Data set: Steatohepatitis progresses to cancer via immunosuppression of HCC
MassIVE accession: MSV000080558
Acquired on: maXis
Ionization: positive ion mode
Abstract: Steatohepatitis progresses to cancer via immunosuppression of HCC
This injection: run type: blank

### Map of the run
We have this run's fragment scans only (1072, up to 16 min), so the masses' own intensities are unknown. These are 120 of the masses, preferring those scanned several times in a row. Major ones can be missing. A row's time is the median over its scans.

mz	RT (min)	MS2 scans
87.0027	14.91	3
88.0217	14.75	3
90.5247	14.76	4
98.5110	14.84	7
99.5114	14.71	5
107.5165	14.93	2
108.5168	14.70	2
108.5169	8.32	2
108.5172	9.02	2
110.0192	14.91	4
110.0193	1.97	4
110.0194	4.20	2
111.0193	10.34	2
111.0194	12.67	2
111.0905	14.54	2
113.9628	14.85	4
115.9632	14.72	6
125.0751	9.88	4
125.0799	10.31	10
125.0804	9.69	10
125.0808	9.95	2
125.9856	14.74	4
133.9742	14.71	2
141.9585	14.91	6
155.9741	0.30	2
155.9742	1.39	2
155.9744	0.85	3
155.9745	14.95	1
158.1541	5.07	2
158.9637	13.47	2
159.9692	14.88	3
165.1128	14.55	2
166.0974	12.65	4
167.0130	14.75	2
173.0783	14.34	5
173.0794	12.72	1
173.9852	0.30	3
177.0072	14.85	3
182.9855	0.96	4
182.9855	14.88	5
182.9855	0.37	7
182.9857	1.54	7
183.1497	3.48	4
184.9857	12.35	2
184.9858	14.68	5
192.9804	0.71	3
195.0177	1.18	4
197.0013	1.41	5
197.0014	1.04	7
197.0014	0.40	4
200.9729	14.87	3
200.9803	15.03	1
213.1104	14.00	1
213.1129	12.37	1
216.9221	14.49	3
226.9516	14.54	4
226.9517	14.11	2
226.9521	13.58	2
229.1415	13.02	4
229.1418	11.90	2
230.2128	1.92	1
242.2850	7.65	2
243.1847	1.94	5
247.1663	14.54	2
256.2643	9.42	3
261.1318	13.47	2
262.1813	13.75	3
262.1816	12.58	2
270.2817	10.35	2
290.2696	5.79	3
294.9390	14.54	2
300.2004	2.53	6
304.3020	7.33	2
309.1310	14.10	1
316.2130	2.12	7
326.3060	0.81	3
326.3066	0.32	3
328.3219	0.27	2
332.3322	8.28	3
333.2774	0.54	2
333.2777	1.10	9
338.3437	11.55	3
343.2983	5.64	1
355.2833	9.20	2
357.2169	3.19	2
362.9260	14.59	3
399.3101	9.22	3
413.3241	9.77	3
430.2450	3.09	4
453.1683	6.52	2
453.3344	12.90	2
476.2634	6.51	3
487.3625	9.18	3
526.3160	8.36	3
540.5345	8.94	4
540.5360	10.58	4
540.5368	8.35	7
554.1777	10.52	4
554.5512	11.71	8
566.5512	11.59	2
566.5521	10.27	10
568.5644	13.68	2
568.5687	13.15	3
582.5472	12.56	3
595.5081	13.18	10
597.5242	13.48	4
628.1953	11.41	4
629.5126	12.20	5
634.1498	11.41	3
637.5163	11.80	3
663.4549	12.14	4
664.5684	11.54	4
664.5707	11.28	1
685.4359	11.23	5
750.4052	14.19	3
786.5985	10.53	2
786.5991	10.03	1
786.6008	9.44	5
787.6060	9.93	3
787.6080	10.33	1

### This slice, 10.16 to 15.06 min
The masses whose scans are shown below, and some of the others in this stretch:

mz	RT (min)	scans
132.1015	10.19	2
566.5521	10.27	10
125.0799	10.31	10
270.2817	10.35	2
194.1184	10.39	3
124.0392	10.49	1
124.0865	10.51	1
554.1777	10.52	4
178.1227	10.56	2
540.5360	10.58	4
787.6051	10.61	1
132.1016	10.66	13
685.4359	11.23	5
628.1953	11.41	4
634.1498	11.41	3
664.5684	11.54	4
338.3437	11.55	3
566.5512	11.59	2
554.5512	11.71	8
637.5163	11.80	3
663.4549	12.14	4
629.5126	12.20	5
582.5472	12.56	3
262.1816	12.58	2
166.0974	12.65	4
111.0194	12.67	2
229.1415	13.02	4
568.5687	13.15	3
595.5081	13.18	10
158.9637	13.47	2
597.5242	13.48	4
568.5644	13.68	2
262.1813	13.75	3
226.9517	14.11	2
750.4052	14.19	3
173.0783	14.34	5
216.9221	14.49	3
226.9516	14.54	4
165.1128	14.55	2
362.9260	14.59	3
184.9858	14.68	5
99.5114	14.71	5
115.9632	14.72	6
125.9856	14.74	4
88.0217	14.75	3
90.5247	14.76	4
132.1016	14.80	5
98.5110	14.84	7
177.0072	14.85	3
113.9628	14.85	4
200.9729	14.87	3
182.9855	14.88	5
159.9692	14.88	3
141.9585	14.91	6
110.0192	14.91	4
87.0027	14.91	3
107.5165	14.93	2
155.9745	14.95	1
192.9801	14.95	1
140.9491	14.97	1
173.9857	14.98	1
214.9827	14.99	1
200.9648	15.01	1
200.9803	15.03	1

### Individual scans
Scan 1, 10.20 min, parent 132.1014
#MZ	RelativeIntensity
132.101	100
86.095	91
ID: [M+H]+ of C6H13NO2; probably Leucine, CC(C)CC(N)C(=O)O or a near isomer. Estimated probability 0.72. Likely class: Carboxylic acids and derivatives.
Peaks: m/z 86.095 C5H12N+ (loss of CH2O2); m/z 132.101 precursor

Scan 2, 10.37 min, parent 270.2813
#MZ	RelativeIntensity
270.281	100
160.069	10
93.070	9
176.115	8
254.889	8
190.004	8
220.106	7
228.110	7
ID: Best ion formula, uncertain: C17H36NO+. This scan alone may not settle the call.

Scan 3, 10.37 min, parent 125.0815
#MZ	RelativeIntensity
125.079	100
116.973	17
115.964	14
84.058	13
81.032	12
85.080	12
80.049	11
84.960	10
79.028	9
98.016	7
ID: Best ion formula, uncertain: C5H9N4+. This scan alone may not settle the call.

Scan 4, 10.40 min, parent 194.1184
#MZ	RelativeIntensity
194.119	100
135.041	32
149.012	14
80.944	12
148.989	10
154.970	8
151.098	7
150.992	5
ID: Ion formula C11H16NO2+; adduct and structure open. This scan alone may not settle the call.

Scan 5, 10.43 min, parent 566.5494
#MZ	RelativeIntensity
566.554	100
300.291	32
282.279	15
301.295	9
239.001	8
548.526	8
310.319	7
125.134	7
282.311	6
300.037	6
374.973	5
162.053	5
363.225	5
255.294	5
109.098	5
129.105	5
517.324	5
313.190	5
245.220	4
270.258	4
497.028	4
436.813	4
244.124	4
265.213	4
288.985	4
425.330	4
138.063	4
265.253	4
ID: Best ion formula, uncertain: C36H72NO3+.

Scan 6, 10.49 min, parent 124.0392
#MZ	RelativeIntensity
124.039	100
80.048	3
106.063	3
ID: Ion C6H6NO2+, likely [M+H]+ of C6H5NO2; structure open. This scan alone may not settle the call. Estimated probability 0.90.
Candidates for C6H5NO2 [M+H]+, with the chance of each: nicotinic acid, O=C(O)c1cccnc1 (0.19); Isonicotinic acid, O=C(O)c1ccncc1 (0.04); something else (0.77)
Peaks: m/z 80.048 C5H6N+ (loss of CO2); m/z 124.039 precursor

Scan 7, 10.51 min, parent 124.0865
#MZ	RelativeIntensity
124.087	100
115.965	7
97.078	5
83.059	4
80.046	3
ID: Ion formula C6H10N3+; adduct and structure open.

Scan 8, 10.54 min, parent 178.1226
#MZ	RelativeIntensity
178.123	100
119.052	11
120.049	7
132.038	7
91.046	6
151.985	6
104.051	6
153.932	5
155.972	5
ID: Ion formula C11H16NO+; adduct and structure open. This scan alone may not settle the call.

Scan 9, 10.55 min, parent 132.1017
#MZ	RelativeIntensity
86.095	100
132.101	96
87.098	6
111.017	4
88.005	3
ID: [M+H]+ of C6H13NO2; probably Leucine, CC(C)CC(N)C(=O)O or a near isomer. Estimated probability 0.72.
Peaks: m/z 86.095 C5H12N+ (loss of CH2O2); m/z 132.101 precursor

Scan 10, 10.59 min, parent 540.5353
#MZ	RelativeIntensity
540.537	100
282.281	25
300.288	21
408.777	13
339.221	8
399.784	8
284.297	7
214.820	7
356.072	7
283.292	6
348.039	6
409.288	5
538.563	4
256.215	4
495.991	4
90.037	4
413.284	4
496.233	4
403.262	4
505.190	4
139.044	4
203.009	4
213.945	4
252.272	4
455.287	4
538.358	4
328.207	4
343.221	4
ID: Best ion formula, uncertain: C34H70NO3+.

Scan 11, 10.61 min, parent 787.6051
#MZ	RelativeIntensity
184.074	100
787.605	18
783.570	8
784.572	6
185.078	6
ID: Ion formula C44H85NO8P+; adduct and structure open. Estimated probability 0.95. Likely class: Glycerophospholipids. The selected precursor is its M+1 isotope peak.

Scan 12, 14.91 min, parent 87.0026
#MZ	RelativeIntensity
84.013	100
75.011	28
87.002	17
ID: Reads as inorganic or metal-containing ion. This scan alone may not settle the call. Estimated probability 0.70.

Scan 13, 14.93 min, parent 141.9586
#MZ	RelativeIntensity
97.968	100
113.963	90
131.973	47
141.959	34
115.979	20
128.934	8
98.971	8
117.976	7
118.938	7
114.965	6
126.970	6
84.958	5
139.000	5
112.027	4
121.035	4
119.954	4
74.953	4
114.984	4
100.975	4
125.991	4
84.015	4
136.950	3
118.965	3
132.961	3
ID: Reads as inorganic or metal-containing ion. Estimated probability 0.80.

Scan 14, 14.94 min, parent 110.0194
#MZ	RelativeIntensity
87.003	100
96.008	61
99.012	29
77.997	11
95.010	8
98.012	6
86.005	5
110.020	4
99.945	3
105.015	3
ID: Reads as inorganic or metal-containing ion. Estimated probability 0.81.

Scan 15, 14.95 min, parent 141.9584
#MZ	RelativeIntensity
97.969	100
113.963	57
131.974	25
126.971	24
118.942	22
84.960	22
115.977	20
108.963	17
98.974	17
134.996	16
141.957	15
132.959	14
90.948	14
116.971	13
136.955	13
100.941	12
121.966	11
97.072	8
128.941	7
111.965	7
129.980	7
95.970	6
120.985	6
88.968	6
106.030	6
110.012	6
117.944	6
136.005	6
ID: Reads as inorganic or metal-containing ion. Estimated probability 0.80.

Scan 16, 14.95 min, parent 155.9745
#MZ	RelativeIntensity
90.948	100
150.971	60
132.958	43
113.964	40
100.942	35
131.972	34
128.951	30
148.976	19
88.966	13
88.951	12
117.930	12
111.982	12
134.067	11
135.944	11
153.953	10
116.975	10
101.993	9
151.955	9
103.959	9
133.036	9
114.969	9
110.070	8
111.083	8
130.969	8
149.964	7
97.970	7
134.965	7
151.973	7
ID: Reads as inorganic or metal-containing ion. This scan alone may not settle the call. Estimated probability 0.78.

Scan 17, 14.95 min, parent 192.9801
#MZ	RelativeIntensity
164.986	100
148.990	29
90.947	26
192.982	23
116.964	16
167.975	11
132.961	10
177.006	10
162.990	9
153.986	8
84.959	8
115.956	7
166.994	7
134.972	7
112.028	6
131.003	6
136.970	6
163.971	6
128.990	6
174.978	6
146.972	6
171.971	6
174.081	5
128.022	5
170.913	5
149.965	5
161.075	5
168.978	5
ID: Reads as inorganic or metal-containing ion. This scan alone may not settle the call. Estimated probability 0.78.

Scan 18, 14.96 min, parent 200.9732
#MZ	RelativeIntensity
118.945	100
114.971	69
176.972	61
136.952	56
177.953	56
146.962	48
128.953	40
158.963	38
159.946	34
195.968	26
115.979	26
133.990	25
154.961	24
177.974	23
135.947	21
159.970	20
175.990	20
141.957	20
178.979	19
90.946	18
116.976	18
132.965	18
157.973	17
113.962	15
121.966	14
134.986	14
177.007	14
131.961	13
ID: Reads as inorganic or metal-containing ion. This scan alone may not settle the call. Estimated probability 0.78.

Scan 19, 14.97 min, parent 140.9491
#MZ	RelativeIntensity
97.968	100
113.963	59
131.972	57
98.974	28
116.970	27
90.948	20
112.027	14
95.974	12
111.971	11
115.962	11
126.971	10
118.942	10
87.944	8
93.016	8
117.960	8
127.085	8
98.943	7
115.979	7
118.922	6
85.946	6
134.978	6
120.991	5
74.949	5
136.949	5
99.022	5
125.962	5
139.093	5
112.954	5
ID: Reads as inorganic or metal-containing ion. Estimated probability 0.80.

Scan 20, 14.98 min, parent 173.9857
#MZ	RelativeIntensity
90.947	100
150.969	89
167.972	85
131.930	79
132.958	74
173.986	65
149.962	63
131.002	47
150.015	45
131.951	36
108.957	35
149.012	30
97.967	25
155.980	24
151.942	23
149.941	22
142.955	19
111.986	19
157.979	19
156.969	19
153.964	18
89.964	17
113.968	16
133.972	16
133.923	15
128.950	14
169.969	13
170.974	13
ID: Reads as inorganic or metal-containing ion. This scan alone may not settle the call. Estimated probability 0.78.

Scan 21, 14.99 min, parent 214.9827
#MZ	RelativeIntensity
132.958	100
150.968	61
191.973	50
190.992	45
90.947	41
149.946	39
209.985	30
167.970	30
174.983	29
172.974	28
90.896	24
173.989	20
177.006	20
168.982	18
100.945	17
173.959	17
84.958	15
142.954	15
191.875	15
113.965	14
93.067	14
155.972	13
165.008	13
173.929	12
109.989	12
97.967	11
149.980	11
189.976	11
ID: Reads as inorganic or metal-containing ion. This scan alone may not settle the call. Estimated probability 0.78.

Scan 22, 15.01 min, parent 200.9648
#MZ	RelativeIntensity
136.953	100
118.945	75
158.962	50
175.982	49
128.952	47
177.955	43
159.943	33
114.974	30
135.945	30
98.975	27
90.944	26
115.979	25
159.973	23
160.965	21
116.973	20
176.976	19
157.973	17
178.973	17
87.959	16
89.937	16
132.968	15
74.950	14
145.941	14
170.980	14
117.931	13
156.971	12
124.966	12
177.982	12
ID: Reads as inorganic or metal-containing ion. This scan alone may not settle the call. Estimated probability 0.78.

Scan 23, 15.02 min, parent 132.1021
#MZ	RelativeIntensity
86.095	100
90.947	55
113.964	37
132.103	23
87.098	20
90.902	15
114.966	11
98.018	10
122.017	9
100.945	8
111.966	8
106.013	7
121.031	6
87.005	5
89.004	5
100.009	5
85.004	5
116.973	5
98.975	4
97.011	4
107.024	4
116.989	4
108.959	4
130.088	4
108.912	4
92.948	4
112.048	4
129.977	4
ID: Ion C6H14NO2+, likely [M+H]+ of C6H13NO2; structure open.

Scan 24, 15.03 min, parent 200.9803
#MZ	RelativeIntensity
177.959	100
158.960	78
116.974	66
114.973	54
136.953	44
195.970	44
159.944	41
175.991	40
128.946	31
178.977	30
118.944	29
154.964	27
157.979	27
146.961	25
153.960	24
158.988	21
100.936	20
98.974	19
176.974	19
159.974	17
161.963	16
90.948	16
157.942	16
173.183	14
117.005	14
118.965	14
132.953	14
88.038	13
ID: Reads as inorganic or metal-containing ion. This scan alone may not settle the call. Estimated probability 0.78.

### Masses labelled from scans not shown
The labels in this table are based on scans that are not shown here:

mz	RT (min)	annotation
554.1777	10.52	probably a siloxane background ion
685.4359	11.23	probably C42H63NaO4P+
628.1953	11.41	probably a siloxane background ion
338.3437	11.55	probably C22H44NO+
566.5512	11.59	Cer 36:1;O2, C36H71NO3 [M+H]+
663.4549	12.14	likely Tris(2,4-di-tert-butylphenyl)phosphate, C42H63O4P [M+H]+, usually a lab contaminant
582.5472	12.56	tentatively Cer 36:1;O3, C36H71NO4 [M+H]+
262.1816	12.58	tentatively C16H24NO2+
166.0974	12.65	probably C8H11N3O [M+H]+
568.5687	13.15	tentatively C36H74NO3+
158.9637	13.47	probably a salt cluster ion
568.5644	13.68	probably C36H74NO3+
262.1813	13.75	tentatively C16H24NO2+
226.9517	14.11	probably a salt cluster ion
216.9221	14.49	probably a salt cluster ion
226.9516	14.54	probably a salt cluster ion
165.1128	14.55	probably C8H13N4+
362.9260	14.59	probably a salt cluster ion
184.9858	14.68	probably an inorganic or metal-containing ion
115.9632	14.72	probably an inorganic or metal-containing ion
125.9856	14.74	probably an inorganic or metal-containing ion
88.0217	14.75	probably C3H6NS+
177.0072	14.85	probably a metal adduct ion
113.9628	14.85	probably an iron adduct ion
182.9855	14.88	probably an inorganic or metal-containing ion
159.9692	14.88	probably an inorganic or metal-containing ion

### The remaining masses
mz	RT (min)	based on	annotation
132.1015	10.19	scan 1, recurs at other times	likely Leucine or an isomer, C6H13NO2 [M+H]+ (perhaps background, or a peak's tail)
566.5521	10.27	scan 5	tentatively C36H72NO3+
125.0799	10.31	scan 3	tentatively C5H9N4+
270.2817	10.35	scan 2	tentatively C17H36NO+
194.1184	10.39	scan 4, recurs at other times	probably C11H16NO2+ (perhaps background, or a peak's tail)
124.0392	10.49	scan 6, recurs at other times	probably C6H5NO2 [M+H]+ (perhaps background, or a peak's tail)
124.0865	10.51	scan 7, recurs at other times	probably C6H10N3+ (perhaps background, or a peak's tail)
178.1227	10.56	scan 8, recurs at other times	probably C11H16NO+ (perhaps background, or a peak's tail)
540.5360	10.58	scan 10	tentatively C34H70NO3+
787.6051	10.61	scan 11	perhaps an isotope peak of C44H85NO8P+
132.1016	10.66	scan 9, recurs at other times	likely Leucine or an isomer, C6H13NO2 [M+H]+ (perhaps background, or a peak's tail)
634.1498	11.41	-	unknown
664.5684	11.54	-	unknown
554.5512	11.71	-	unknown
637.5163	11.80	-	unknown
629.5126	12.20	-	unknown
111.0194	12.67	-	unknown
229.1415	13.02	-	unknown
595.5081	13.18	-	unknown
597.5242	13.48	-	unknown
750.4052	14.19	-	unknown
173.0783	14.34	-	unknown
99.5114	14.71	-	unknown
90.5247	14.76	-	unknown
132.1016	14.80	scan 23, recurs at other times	probably C6H13NO2 [M+H]+ (perhaps background, or a peak's tail)
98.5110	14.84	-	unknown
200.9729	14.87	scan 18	probably an inorganic or metal-containing ion
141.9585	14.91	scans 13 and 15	probably an inorganic or metal-containing ion
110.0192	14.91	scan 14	probably an inorganic or metal-containing ion
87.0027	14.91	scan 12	probably an inorganic or metal-containing ion
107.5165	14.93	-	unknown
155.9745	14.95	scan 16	probably an inorganic or metal-containing ion
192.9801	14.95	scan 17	probably an inorganic or metal-containing ion
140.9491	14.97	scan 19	probably an inorganic or metal-containing ion
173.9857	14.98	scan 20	probably an inorganic or metal-containing ion
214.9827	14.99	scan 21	probably an inorganic or metal-containing ion
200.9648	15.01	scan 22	probably an inorganic or metal-containing ion
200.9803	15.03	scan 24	probably an inorganic or metal-containing ion